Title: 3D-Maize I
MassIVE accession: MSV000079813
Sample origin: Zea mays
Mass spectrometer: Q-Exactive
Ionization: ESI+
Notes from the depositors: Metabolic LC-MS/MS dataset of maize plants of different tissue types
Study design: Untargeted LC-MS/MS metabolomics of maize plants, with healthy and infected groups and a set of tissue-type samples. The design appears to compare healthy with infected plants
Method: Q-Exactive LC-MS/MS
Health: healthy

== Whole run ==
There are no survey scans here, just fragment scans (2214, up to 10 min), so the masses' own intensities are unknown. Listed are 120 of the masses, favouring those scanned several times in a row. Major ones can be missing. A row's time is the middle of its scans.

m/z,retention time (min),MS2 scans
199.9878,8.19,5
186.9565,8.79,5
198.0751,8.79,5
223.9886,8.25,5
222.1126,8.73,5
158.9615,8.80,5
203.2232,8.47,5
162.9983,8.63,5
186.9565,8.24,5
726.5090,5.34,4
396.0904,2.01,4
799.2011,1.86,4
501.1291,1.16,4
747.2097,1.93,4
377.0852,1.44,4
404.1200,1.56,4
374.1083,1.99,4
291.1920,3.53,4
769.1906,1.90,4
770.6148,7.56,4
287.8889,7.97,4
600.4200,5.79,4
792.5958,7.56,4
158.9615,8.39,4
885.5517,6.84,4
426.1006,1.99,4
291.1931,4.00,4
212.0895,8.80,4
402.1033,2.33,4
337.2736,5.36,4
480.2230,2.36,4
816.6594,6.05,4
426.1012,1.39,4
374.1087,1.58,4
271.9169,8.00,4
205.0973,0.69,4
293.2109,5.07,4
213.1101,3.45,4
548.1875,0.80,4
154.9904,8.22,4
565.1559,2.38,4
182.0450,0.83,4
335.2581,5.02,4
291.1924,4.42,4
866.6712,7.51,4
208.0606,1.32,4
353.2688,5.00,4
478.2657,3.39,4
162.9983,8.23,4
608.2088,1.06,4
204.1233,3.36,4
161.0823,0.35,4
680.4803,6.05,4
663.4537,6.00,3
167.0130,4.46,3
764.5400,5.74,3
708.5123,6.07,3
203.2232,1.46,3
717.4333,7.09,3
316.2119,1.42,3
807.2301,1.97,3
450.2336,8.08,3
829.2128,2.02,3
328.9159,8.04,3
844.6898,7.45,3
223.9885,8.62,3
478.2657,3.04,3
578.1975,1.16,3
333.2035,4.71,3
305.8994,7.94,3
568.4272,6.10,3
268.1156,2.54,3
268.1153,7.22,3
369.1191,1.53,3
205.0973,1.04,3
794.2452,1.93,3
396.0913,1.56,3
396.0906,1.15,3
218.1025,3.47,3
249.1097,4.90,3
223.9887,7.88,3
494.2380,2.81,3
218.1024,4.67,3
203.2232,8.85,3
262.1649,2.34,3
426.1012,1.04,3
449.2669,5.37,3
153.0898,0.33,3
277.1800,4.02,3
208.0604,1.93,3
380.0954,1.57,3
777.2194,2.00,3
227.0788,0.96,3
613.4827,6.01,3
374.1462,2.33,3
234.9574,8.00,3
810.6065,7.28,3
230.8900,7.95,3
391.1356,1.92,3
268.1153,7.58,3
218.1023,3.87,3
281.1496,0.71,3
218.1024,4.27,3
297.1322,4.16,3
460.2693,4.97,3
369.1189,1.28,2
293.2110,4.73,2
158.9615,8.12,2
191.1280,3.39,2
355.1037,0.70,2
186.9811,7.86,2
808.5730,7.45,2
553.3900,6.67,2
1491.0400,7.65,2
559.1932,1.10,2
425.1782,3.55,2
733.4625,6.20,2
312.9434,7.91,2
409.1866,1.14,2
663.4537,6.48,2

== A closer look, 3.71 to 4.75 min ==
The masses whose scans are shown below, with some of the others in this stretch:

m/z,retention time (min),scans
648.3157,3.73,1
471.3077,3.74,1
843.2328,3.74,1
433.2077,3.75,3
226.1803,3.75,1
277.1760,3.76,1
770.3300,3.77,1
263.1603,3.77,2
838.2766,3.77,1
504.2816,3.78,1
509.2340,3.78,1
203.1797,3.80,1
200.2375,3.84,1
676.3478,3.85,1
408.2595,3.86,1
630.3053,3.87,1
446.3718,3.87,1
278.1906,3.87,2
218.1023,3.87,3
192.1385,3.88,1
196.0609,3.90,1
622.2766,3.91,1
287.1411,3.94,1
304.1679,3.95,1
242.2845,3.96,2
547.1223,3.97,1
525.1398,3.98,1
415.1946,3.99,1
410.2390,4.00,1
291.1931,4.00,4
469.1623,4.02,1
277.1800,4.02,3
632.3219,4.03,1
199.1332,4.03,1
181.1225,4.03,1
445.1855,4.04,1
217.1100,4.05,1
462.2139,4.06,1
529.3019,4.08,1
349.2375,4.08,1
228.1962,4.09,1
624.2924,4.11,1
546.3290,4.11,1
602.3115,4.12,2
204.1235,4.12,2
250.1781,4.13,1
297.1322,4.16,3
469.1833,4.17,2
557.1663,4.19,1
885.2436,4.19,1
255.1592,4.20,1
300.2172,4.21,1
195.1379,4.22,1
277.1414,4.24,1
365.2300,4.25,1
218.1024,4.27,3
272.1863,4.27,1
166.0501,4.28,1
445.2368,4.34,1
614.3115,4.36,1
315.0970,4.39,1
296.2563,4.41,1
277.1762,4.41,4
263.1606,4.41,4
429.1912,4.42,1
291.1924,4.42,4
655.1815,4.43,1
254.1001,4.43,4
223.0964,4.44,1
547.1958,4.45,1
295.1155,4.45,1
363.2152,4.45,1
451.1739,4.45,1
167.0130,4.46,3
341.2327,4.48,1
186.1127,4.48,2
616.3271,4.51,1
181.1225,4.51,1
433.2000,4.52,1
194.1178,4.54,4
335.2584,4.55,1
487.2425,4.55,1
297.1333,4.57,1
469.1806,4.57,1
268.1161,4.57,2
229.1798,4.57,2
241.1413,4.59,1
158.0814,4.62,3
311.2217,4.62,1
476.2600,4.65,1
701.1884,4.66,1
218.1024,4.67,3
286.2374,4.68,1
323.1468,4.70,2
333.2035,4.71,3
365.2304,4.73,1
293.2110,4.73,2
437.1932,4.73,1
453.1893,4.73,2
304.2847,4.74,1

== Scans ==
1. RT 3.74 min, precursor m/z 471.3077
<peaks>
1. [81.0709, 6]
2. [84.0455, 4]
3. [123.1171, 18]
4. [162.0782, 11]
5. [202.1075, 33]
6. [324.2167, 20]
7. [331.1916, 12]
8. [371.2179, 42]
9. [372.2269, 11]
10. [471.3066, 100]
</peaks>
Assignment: Best ion formula, uncertain: C24H43N2O7+.
Fragment ions: 81.0709 C6H9+ | 84.0455 C4H6NO+ | 123.1171 C9H15+ | 202.1075 C9H16NO4+ | 324.2167 C18H30NO4+ (C6H13NO3 lost) | 371.2179 C18H31N2O6+ (C6H12O lost) | 372.2269 C18H32N2O6+• | 471.3066 precursor

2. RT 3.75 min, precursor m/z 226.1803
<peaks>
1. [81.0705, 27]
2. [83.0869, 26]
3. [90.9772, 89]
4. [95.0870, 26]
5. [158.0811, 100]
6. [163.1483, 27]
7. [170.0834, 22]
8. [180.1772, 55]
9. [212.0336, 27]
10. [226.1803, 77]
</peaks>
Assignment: Composition C13H24NO2+; not identified further. This scan alone may not settle the call. Much of the strong signal is not assigned to this ion.

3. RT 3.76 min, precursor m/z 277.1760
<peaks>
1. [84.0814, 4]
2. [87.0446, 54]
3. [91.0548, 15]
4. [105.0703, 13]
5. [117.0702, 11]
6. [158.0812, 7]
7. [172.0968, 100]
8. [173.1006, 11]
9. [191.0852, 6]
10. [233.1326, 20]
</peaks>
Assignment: Composition C12H25N2O5+; not identified further.
Fragment ions: 87.0446 C4H7O2+ (C8H18N2O3 lost) | 91.0548 C7H7+ | 105.0703 C8H9+ | 117.0702 C9H9+ | 158.0812 C7H12NO3+ (C5H13NO2 lost) | 172.0968 C8H14NO3+ (C4H11NO2 lost)

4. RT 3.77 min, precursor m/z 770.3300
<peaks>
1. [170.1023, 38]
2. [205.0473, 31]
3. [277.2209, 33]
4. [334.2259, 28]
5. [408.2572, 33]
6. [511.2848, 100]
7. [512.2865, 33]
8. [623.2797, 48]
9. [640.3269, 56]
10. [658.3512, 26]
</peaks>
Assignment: No confident formula. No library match.

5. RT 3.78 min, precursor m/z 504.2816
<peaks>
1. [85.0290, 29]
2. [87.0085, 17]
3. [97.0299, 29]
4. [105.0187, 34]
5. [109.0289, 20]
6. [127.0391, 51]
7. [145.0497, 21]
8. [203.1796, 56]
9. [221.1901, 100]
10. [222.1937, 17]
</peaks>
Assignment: Ion C24H42NO10+, likely [M+NH4]+ of C24H38O10; structure open.
Fragment ions: 85.0290 C4H5O2+ | 87.0085 C3H3O3+ | 105.0187 C3H5O4+ | 109.0289 C6H5O2+ | 127.0391 C6H7O3+ | 145.0497 C6H9O4+ | 203.1796 C15H23+ | 221.1901 C15H25O+

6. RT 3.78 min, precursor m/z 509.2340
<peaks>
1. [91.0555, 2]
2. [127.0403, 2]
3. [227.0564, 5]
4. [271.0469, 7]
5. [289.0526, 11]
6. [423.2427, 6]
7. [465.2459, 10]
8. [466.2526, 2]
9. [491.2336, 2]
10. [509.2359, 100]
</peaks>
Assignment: Best ion formula, uncertain: C24H38NaO10+. This scan alone may not settle the call.
Fragment ions: 127.0403 C6H7O3+ | 227.0564 C10H11O6+ | 271.0469 C11H11O8+ | 289.0526 C9H14NaO9+ | 465.2459 C23H38NaO8+ (CO2 lost) | 509.2359 precursor

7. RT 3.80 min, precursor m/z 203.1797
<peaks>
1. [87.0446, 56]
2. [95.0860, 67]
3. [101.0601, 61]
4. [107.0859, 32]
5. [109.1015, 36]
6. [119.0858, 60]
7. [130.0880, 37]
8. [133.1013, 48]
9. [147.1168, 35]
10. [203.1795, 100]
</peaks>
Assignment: Composition C15H23+; not identified further.
Fragment ions: 95.0860 C7H11+ (C8H12 lost) | 107.0859 C8H11+ (C7H12 lost) | 109.1015 C8H13+ (C7H10 lost) | 119.0858 C9H11+ (C6H12 lost) | 133.1013 C10H13+ (C5H10 lost) | 147.1168 C11H15+ (C4H8 lost) | 203.1795 precursor

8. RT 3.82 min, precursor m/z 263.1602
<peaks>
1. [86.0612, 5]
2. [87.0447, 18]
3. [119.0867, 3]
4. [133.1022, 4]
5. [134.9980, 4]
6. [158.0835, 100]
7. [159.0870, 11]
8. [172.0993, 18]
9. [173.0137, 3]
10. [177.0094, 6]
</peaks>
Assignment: Best ion formula, uncertain: C11H23N2O5+. This scan alone may not settle the call.
Fragment ions: 86.0612 C4H8NO+ (C7H15NO4 lost) | 87.0447 C4H7O2+ (C7H16N2O3 lost) | 158.0835 C10H10N2+• | 172.0993 C11H12N2+•

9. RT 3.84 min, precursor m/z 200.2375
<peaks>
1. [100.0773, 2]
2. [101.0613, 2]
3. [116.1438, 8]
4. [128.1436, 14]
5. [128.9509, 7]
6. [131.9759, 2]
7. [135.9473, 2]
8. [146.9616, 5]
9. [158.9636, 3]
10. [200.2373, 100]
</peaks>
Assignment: Best ion formula, uncertain: C13H30N+.

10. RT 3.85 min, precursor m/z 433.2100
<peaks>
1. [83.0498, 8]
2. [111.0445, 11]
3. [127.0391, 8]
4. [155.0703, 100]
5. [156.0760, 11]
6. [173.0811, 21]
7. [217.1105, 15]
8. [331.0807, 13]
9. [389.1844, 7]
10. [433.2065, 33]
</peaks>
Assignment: Fragments with one fitting formula: 111.0445 C6H7O2+, 83.0498 C5H7O+. No confident formula. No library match.

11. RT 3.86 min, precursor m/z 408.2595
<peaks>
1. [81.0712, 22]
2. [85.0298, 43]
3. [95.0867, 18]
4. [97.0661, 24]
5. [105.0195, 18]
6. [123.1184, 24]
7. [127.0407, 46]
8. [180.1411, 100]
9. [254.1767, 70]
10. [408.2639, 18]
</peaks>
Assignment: Best ion formula, uncertain: C19H38NO8+. This scan alone may not settle the call.

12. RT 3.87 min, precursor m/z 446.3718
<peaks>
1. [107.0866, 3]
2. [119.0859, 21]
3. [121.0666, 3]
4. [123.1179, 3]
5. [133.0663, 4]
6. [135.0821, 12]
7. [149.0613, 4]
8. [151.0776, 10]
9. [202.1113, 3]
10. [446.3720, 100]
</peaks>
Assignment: Fragments with one fitting formula: 123.1179 C9H15+, 119.0859 C9H11+, 107.0866 C8H11+. No confident formula. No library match.

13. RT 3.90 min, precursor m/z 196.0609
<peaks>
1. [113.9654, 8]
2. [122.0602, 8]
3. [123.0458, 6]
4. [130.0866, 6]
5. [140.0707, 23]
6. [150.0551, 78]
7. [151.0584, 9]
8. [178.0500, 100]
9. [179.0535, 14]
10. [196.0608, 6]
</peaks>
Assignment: Tentatively 2-Hydroxy-7-methoxy-2H-1,4-benzoxazin-3(4H)-one, COc1ccc2c(c1)OC(O)C(=O)N2 (C9H9NO4, [M+H]+).
Fragment ions: 122.0602 C7H8NO+ (C2H2O3 lost) | 140.0707 C7H10NO2+ (C2O2 lost) | 150.0551 C8H8NO2+ (CH2O2 lost) | 178.0500 C9H8NO3+ (H2O lost) | 196.0608 precursor
Chance of each structure for C9H9NO4 [M+H]+: 54% 2-Hydroxy-7-methoxy-2H-1,4-benzoxazin-3(4H)-one, COc1ccc2c(c1)OC(O)C(=O)N2 | 46% not listed

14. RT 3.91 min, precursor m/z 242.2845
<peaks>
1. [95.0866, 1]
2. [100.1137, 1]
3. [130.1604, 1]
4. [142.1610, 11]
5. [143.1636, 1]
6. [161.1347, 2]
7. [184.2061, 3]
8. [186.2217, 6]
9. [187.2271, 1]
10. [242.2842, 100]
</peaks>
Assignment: Composition C16H36N+; not identified further. This scan alone may not settle the call.

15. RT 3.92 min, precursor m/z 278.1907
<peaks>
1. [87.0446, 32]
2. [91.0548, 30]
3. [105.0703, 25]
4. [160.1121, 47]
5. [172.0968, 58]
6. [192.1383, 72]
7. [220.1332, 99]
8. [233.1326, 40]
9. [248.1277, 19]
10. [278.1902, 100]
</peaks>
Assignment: Composition C20H24N+; not identified further. Much of the strong signal is not assigned to this ion.

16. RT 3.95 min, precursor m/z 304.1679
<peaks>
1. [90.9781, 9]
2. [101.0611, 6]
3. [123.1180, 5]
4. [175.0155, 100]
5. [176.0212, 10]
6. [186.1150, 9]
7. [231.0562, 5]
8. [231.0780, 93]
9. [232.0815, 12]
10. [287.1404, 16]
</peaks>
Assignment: Ion C14H27NO4P+, likely [M+NH4]+ of C14H23O4P; structure open.
Fragment ions: 123.1180 C9H15+ (C5H12NO4P lost) | 175.0155 C6H8O4P+ (C8H19N lost) | 231.0780 C10H16O4P+ (C4H11N lost) | 287.1404 C14H24O4P+ (NH3 lost)
Chance of each structure for C14H23O4P [M+NH4]+: 10% dibutyl phenyl phosphate, CCCCOP(=O)(OCCCC)Oc1ccccc1 | 9% (2,4-ditert-butylphenyl) dihydrogen phosphate, CC(C)(C)c1ccc(OP(=O)(O)O)c(C(C)(C)C)c1 | 5% (3,5-ditert-butylphenyl) dihydrogen phosphate, CC(C)(C)c1cc(OP(=O)(O)O)cc(C(C)(C)C)c1 | 76% not listed

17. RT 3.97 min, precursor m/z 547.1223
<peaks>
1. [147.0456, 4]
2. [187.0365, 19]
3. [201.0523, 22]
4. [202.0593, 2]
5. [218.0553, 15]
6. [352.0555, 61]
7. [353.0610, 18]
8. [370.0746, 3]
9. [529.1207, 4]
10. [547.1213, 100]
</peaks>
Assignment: Ion C27H24NaO11+, likely [M+Na]+ of C27H24O11; structure open.
Fragment ions: 187.0365 C9H8NaO3+ | 201.0523 C10H10NaO3+ | 218.0553 C10H11NaO4+• | 352.0555 C17H13NaO7+• | 547.1213 precursor

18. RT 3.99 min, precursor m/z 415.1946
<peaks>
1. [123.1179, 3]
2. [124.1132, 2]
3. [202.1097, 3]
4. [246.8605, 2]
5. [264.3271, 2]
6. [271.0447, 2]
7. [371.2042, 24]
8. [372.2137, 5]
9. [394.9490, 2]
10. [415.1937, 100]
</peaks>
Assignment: Fragments with one fitting formula: 124.1132 C8H14N+, 123.1179 C9H15+. No confident formula. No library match.

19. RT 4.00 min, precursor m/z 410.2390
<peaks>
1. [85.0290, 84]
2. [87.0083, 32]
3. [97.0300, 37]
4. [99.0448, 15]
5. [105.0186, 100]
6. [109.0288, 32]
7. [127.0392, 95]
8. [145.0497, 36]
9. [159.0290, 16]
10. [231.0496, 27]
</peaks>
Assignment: Ion C18H36NO9+, likely [M+NH4]+ of C18H32O9; structure open. Likely class: Fatty Acyls.
Fragment ions: 85.0290 C4H5O2+ | 87.0083 C3H3O3+ | 99.0448 C5H7O2+ | 105.0186 C3H5O4+ | 109.0288 C6H5O2+ | 127.0392 C6H7O3+ | 145.0497 C6H9O4+ | 159.0290 C6H7O5+
Chance of each structure for C18H32O9 [M+NH4]+: 13% CCCCCCCCCOC1OC(COC(=O)CC(=O)O)C(O)C(O)C1O (in silico) | 87% not listed

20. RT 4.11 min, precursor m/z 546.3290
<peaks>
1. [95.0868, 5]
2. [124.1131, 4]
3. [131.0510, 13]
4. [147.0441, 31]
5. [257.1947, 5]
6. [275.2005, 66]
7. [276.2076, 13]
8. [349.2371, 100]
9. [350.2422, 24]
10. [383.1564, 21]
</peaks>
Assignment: Ion C27H48NO10+, likely [M+NH4]+ of C27H44O10; structure open. Likely class: Fatty Acyls.
Fragment ions: 95.0868 C7H11+ | 147.0441 C9H7O2+ | 275.2005 C18H27O2+ | 349.2371 C21H33O4+ (C6H15NO6 lost)

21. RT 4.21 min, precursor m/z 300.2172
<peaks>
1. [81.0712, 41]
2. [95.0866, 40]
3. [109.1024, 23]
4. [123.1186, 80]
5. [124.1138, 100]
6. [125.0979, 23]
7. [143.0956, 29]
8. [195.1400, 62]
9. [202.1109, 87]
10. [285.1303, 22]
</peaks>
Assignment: Best ion formula, uncertain: C16H30NO4+. This scan alone may not settle the call. Much of the strong signal is not assigned to this ion.

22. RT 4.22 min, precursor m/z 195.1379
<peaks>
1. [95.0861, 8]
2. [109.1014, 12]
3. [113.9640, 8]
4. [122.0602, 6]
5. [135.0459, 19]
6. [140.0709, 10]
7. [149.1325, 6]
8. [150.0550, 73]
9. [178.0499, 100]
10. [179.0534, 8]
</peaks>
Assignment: Composition C12H19O2+; not identified further. This scan alone may not settle the call. Much of the strong signal is not assigned to this ion.

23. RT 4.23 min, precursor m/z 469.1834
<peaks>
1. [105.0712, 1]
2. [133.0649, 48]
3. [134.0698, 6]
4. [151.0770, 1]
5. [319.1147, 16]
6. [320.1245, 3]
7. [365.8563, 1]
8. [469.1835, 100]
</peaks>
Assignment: Best ion formula, uncertain: C24H30NaO8+.
Fragment ions: 133.0649 C9H9O+ | 319.1147 C15H20NaO6+ (C9H10O2 lost) | 469.1835 precursor

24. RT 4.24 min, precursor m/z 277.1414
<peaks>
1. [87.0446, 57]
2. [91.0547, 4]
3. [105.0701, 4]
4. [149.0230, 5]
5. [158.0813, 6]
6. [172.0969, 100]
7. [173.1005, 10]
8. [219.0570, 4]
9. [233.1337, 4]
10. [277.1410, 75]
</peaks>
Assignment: Best ion formula, uncertain: C14H22NaO4+. This ion alone may not settle the call.

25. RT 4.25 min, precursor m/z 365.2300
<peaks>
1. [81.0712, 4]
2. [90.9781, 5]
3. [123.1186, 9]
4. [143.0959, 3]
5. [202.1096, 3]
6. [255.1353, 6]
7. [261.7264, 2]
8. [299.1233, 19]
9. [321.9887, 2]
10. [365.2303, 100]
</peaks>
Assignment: Composition C19H34NaO5+; not identified further. This ion alone may not settle the call.

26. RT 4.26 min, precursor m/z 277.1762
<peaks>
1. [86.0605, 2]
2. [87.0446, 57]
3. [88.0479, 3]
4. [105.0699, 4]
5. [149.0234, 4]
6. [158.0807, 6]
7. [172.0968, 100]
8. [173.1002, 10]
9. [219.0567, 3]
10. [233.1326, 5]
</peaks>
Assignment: Best ion formula, uncertain: C12H25N2O5+.
Fragment ions: 87.0446 C4H7O2+ (C8H18N2O3 lost) | 149.0234 C8H5O3+ | 158.0807 C7H12NO3+ (C5H13NO2 lost) | 172.0968 C8H14NO3+ (C4H11NO2 lost)

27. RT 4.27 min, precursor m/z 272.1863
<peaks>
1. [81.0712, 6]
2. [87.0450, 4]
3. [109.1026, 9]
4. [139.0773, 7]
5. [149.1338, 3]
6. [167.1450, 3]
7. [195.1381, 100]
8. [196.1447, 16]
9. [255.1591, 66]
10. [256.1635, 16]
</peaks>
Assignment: Ion C14H26NO4+, likely [M+NH4]+ of C14H22O4; structure open. This scan alone may not settle the call.
Fragment ions: 87.0450 C4H7O2+ (C10H19NO2 lost) | 195.1381 C12H19O2+ (C2H7NO2 lost) | 255.1591 C14H23O4+ (NH3 lost)

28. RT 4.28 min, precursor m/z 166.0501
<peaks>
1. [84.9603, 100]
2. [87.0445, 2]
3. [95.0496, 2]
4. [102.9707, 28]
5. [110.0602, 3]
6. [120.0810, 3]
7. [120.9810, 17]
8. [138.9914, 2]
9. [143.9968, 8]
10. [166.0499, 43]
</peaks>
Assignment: Probably not a sample metabolite as such: calcium adduct ion, CaC2H12N3O3+.

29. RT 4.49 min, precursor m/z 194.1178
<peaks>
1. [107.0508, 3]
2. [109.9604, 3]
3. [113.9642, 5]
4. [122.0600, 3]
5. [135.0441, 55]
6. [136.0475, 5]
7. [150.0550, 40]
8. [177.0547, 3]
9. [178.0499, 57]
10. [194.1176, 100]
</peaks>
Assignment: Composition C11H16NO2+; not identified further.
Fragment ions: 122.0600 C7H8NO+ (C4H8O lost) | 135.0441 C8H7O2+ (C3H9N lost) | 150.0550 C8H8NO2+ (C3H8 lost) | 194.1176 precursor

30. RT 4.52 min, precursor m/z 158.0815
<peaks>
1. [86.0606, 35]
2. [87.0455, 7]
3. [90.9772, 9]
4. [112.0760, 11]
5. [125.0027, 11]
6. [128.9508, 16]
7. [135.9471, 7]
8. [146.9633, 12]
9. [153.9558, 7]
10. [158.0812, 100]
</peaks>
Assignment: Composition C7H12NO3+; not identified further. This ion alone may not settle the call.

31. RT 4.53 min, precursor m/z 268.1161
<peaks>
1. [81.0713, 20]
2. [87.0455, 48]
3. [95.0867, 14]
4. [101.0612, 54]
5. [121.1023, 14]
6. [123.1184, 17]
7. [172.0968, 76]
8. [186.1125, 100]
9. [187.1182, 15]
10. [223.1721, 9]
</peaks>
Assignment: Best ion formula, uncertain: C11H19NNaO5+. This ion alone may not settle the call.
Fragment ions: 95.0867 C7H11+ (C4H8NNaO5 lost) | 121.1023 C9H13+ (C2H6NNaO5 lost) | 172.0968 C8H14NO3+ (C3H5NaO2 lost) | 186.1125 C9H16NO3+ (C2H3NaO2 lost)

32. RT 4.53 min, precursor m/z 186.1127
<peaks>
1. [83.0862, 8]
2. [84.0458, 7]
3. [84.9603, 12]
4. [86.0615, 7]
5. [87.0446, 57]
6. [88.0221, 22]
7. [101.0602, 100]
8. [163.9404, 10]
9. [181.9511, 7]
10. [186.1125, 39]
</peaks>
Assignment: Best ion formula, uncertain: C9H16NO3+.
Fragment ions: 83.0862 C6H11+ (C3H5NO3 lost) | 87.0446 C4H7O2+ (C5H9NO lost) | 101.0602 C5H9O2+ (C4H7NO lost) | 186.1125 precursor

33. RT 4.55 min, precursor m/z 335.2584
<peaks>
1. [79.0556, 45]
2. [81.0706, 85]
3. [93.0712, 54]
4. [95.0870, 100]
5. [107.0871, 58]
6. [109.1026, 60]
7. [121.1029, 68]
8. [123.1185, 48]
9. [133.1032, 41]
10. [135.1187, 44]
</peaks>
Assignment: Fragments with one fitting formula: 81.0706 C6H9+. No confident formula. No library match.

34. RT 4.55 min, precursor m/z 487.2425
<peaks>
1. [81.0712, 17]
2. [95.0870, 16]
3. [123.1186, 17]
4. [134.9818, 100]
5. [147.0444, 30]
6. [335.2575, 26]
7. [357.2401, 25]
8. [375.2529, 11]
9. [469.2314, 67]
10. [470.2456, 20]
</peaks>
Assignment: Best ion formula, uncertain: C22H41NaO8P+.
Fragment ions: 134.9818 CH5NaO4P+ | 147.0444 C9H7O2+ | 375.2529 C21H36NaO4+ (CH5O4P lost)

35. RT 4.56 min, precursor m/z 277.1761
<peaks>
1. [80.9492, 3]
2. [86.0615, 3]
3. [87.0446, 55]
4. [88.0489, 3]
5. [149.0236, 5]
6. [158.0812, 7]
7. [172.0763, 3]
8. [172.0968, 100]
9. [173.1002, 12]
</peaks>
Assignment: Best ion formula, uncertain: C12H25N2O5+.
Fragment ions: 87.0446 C4H7O2+ (C8H18N2O3 lost) | 149.0236 C8H5O3+ | 158.0812 C7H12NO3+ (C5H13NO2 lost) | 172.0968 C8H14NO3+ (C4H11NO2 lost)

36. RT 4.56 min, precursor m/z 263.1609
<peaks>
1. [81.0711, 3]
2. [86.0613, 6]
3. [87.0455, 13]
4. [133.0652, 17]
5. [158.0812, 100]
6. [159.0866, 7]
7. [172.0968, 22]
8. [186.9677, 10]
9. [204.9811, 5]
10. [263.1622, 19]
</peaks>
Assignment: Best ion formula, uncertain: C11H23N2O5+. This scan alone may not settle the call.
Fragment ions: 86.0613 C4H8NO+ (C7H15NO4 lost) | 133.0652 C9H9O+ | 158.0812 C7H12NO3+ (C4H11NO2 lost) | 172.0968 C8H14NO3+ (C3H9NO2 lost) | 263.1622 precursor

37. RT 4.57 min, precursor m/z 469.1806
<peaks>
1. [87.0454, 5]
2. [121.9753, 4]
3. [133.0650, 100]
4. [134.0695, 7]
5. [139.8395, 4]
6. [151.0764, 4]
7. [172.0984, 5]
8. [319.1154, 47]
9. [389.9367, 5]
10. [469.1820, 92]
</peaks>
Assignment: Best ion formula, uncertain: C24H30NaO8+.
Fragment ions: 133.0650 C9H9O+ | 151.0764 C9H11O2+ | 319.1154 C15H20NaO6+ (C9H10O2 lost) | 469.1820 precursor

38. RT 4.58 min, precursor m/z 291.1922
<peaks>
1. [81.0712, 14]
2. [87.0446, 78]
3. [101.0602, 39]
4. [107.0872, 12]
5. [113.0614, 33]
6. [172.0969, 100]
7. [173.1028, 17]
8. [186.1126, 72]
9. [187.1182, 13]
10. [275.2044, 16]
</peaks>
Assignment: Fragments with one fitting formula: 101.0602 C5H9O2+, 87.0446 C4H7O2+. Candidate ion formulas, none certain: C13H27N2O5+, score 0.14. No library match.

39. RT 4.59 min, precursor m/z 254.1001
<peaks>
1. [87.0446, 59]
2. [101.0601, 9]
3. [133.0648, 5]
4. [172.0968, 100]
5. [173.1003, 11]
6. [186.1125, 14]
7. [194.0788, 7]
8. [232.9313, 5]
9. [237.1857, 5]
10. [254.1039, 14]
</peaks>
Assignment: Tentatively 2-[acetyl(2-acetyloxyethyl)amino]ethyl acetate, CC(=O)OCCN(CCOC(C)=O)C(C)=O (C10H17NO5, [M+Na]+). Likely class: Carboxylic acids and derivatives.
Fragment ions: 87.0446 C4H7O2+ (C6H10NNaO3 lost) | 101.0601 C5H9O2+ (C5H8NNaO3 lost) | 133.0648 C9H9O+ | 172.0968 C8H14NO3+ (C2H3NaO2 lost) | 186.1125 C9H16NO3+ (CHNaO2 lost) | 194.0788 C8H13NNaO3+ (C2H4O2 lost)
Chance of each structure for C10H17NO5 [M+Na]+: 63% 2-[acetyl(2-acetyloxyethyl)amino]ethyl acetate, CC(=O)OCCN(CCOC(C)=O)C(C)=O | 37% not listed

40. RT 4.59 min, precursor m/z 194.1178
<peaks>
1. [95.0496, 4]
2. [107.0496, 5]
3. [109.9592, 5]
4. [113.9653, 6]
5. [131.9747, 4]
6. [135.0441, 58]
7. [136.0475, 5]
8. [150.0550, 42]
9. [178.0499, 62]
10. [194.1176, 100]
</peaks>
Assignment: Composition C11H16NO2+; not identified further.
Fragment ions: 95.0496 C6H7O+ (C5H9NO lost) | 107.0496 C7H7O+ (C4H9NO lost) | 135.0441 C8H7O2+ (C3H9N lost) | 150.0550 C8H8NO2+ (C3H8 lost) | 194.1176 precursor

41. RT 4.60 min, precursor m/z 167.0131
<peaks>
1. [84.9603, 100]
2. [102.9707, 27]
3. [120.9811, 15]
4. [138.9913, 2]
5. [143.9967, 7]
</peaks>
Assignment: Likely inorganic or metal-containing ion.

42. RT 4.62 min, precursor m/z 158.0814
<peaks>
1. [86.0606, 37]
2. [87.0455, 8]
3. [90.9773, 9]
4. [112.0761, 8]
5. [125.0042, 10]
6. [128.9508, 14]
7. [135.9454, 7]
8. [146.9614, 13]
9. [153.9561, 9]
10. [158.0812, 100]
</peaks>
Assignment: Likely inorganic or metal-containing ion. This scan alone may not settle the call.

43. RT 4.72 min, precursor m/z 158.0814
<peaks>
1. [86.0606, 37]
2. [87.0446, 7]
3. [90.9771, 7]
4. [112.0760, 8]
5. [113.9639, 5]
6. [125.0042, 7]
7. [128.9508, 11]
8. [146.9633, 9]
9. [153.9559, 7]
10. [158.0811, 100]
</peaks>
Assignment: Composition C7H12NO3+; not identified further. This ion alone may not settle the call.

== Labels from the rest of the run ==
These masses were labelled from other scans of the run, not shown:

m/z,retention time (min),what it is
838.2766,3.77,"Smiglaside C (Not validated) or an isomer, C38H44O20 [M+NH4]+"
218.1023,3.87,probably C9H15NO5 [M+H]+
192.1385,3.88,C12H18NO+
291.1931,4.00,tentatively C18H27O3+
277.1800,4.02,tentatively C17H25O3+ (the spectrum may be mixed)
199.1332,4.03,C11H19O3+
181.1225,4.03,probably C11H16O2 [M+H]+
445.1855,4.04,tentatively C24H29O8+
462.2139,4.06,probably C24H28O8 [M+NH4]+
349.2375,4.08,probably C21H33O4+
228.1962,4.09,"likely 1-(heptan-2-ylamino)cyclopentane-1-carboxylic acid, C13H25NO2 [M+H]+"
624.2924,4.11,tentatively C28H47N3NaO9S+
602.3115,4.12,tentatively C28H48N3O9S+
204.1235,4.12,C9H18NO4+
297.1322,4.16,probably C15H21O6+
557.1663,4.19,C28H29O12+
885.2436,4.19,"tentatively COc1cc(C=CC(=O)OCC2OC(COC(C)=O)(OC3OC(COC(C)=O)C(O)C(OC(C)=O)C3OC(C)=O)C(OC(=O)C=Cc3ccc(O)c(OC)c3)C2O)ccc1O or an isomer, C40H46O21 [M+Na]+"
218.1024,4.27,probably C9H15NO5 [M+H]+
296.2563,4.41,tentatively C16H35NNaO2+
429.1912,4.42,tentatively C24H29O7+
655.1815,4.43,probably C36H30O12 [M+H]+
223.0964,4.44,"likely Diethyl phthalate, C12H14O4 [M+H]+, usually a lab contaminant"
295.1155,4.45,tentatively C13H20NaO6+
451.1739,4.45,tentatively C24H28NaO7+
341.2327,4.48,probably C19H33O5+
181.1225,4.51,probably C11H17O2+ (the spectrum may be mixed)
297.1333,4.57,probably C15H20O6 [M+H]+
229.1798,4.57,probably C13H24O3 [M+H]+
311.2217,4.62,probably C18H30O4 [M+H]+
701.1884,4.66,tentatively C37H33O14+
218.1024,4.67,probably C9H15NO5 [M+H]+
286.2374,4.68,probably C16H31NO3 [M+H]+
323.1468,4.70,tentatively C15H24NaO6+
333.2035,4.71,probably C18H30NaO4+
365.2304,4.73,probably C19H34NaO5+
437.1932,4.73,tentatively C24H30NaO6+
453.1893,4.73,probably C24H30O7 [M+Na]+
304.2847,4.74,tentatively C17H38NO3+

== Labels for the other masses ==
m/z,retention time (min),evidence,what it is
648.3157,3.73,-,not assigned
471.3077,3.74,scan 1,tentatively C24H43N2O7+
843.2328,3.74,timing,probably [M+Na]+ of the molecule that gives 838.2766 (Smiglaside C (Not validated) or an isomer)
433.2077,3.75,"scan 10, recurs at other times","not assigned (perhaps background, or a peak's tail)"
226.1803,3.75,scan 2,probably C13H24NO2+ (the spectrum may be mixed)
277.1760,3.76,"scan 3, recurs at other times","C12H25N2O5+ (perhaps background, or a peak's tail)"
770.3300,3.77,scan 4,not assigned
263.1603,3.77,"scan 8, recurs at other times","tentatively C11H23N2O5+ (perhaps background, or a peak's tail)"
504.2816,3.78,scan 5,probably C24H38O10 [M+NH4]+
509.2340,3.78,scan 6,tentatively C24H38NaO10+
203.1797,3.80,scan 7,C15H23+
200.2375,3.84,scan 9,tentatively C13H30N+
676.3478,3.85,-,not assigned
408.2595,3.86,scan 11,tentatively C19H38NO8+
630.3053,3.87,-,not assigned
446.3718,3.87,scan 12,not assigned
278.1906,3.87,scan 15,probably C20H24N+ (the spectrum may be mixed)
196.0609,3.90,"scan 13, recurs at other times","tentatively 2-Hydroxy-7-methoxy-2H-1,4-benzoxazin-3(4H)-one, C9H9NO4 [M+H]+ (perhaps background, or a peak's tail)"
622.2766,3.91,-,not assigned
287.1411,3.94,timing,probably [M+H]+ of the molecule that gives 304.1679 (C14H23O4P)
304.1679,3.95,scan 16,probably C14H23O4P [M+NH4]+
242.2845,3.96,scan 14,probably C16H36N+
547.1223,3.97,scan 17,probably C27H24O11 [M+Na]+
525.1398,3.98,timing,probably [M+H]+ of the molecule that gives 547.1223 (C27H24O11)
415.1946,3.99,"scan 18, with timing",probably [M+Na]+ of the molecule that gives 410.2390 (C18H32O9)
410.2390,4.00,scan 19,probably C18H32O9 [M+NH4]+
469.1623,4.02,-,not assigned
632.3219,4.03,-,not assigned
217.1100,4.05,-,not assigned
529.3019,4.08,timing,probably [M+H]+ of the molecule that gives 546.3290 (C27H44O10)
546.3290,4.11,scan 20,probably C27H44O10 [M+NH4]+
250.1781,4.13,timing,probably [M+Na]+ of the molecule that gives 228.1962 (C13H25NO2)
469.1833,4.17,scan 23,tentatively C24H30NaO8+
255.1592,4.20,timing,probably [M+H]+ of the molecule that gives 272.1863 (C14H22O4)
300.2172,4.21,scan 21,tentatively C16H30NO4+ (the spectrum may be mixed)
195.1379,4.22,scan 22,probably C12H19O2+ (the spectrum may be mixed)
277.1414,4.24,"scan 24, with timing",probably [M+Na]+ of the molecule that gives 272.1863 (C14H22O4)
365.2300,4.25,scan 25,probably C19H34NaO5+
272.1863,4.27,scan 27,probably C14H22O4 [M+NH4]+
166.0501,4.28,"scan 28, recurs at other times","probably a calcium adduct ion (perhaps background, or a peak's tail)"
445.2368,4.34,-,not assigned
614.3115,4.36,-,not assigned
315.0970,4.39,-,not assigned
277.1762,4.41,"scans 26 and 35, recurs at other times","tentatively C12H25N2O5+ (perhaps background, or a peak's tail)"
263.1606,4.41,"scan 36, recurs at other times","tentatively C11H23N2O5+ (perhaps background, or a peak's tail)"
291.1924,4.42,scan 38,not assigned
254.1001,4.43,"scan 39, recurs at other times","tentatively 2-[acetyl(2-acetyloxyethyl)amino]ethyl acetate, C10H17NO5 [M+Na]+, usually a lab contaminant (perhaps background, or a peak's tail)"
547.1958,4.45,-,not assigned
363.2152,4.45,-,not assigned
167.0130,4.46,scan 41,probably an inorganic or metal-containing ion
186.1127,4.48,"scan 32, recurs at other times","tentatively C9H16NO3+ (perhaps background, or a peak's tail)"
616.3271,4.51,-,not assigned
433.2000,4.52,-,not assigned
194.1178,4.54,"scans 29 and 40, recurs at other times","C11H16NO2+ (perhaps background, or a peak's tail)"
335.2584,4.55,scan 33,not assigned
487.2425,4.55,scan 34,tentatively C22H41NaO8P+
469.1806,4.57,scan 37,tentatively C24H30NaO8+
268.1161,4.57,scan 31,tentatively C11H19NNaO5+
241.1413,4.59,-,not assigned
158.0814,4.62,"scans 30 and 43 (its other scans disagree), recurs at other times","probably C7H12NO3+ (perhaps background, or a peak's tail)"
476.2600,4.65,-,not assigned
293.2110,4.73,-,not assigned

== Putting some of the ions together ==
- At 3.77 min, 2 masses probably come from one molecule, Smiglaside C (Not validated) or an isomer (C38H44O20): 838.2766 [M+NH4]+ and 843.2328 [M+Na]+.
- At 3.95 min, 2 masses probably come from one molecule, C14H23O4P: 304.1679 [M+NH4]+ and 287.1411 [M+H]+.
- At 3.97 min, 2 masses probably come from one molecule, C27H24O11: 547.1223 [M+Na]+ and 525.1398 [M+H]+.
- At 4.00 min, 2 masses probably come from one molecule, C18H32O9: 410.2390 [M+NH4]+ and 415.1946 [M+Na]+.
- At 4.09 min, 2 masses probably come from one molecule, likely 1-(heptan-2-ylamino)cyclopentane-1-carboxylic acid (C13H25NO2): 228.1962 [M+H]+ and 250.1781 [M+Na]+.
- At 4.11 min, 2 masses probably come from one molecule, C27H44O10: 546.3290 [M+NH4]+ and 529.3019 [M+H]+.
- At 4.27 min, 3 masses probably come from one molecule, C14H22O4: 272.1863 [M+NH4]+, 255.1592 [M+H]+ and 277.1414 [M+Na]+.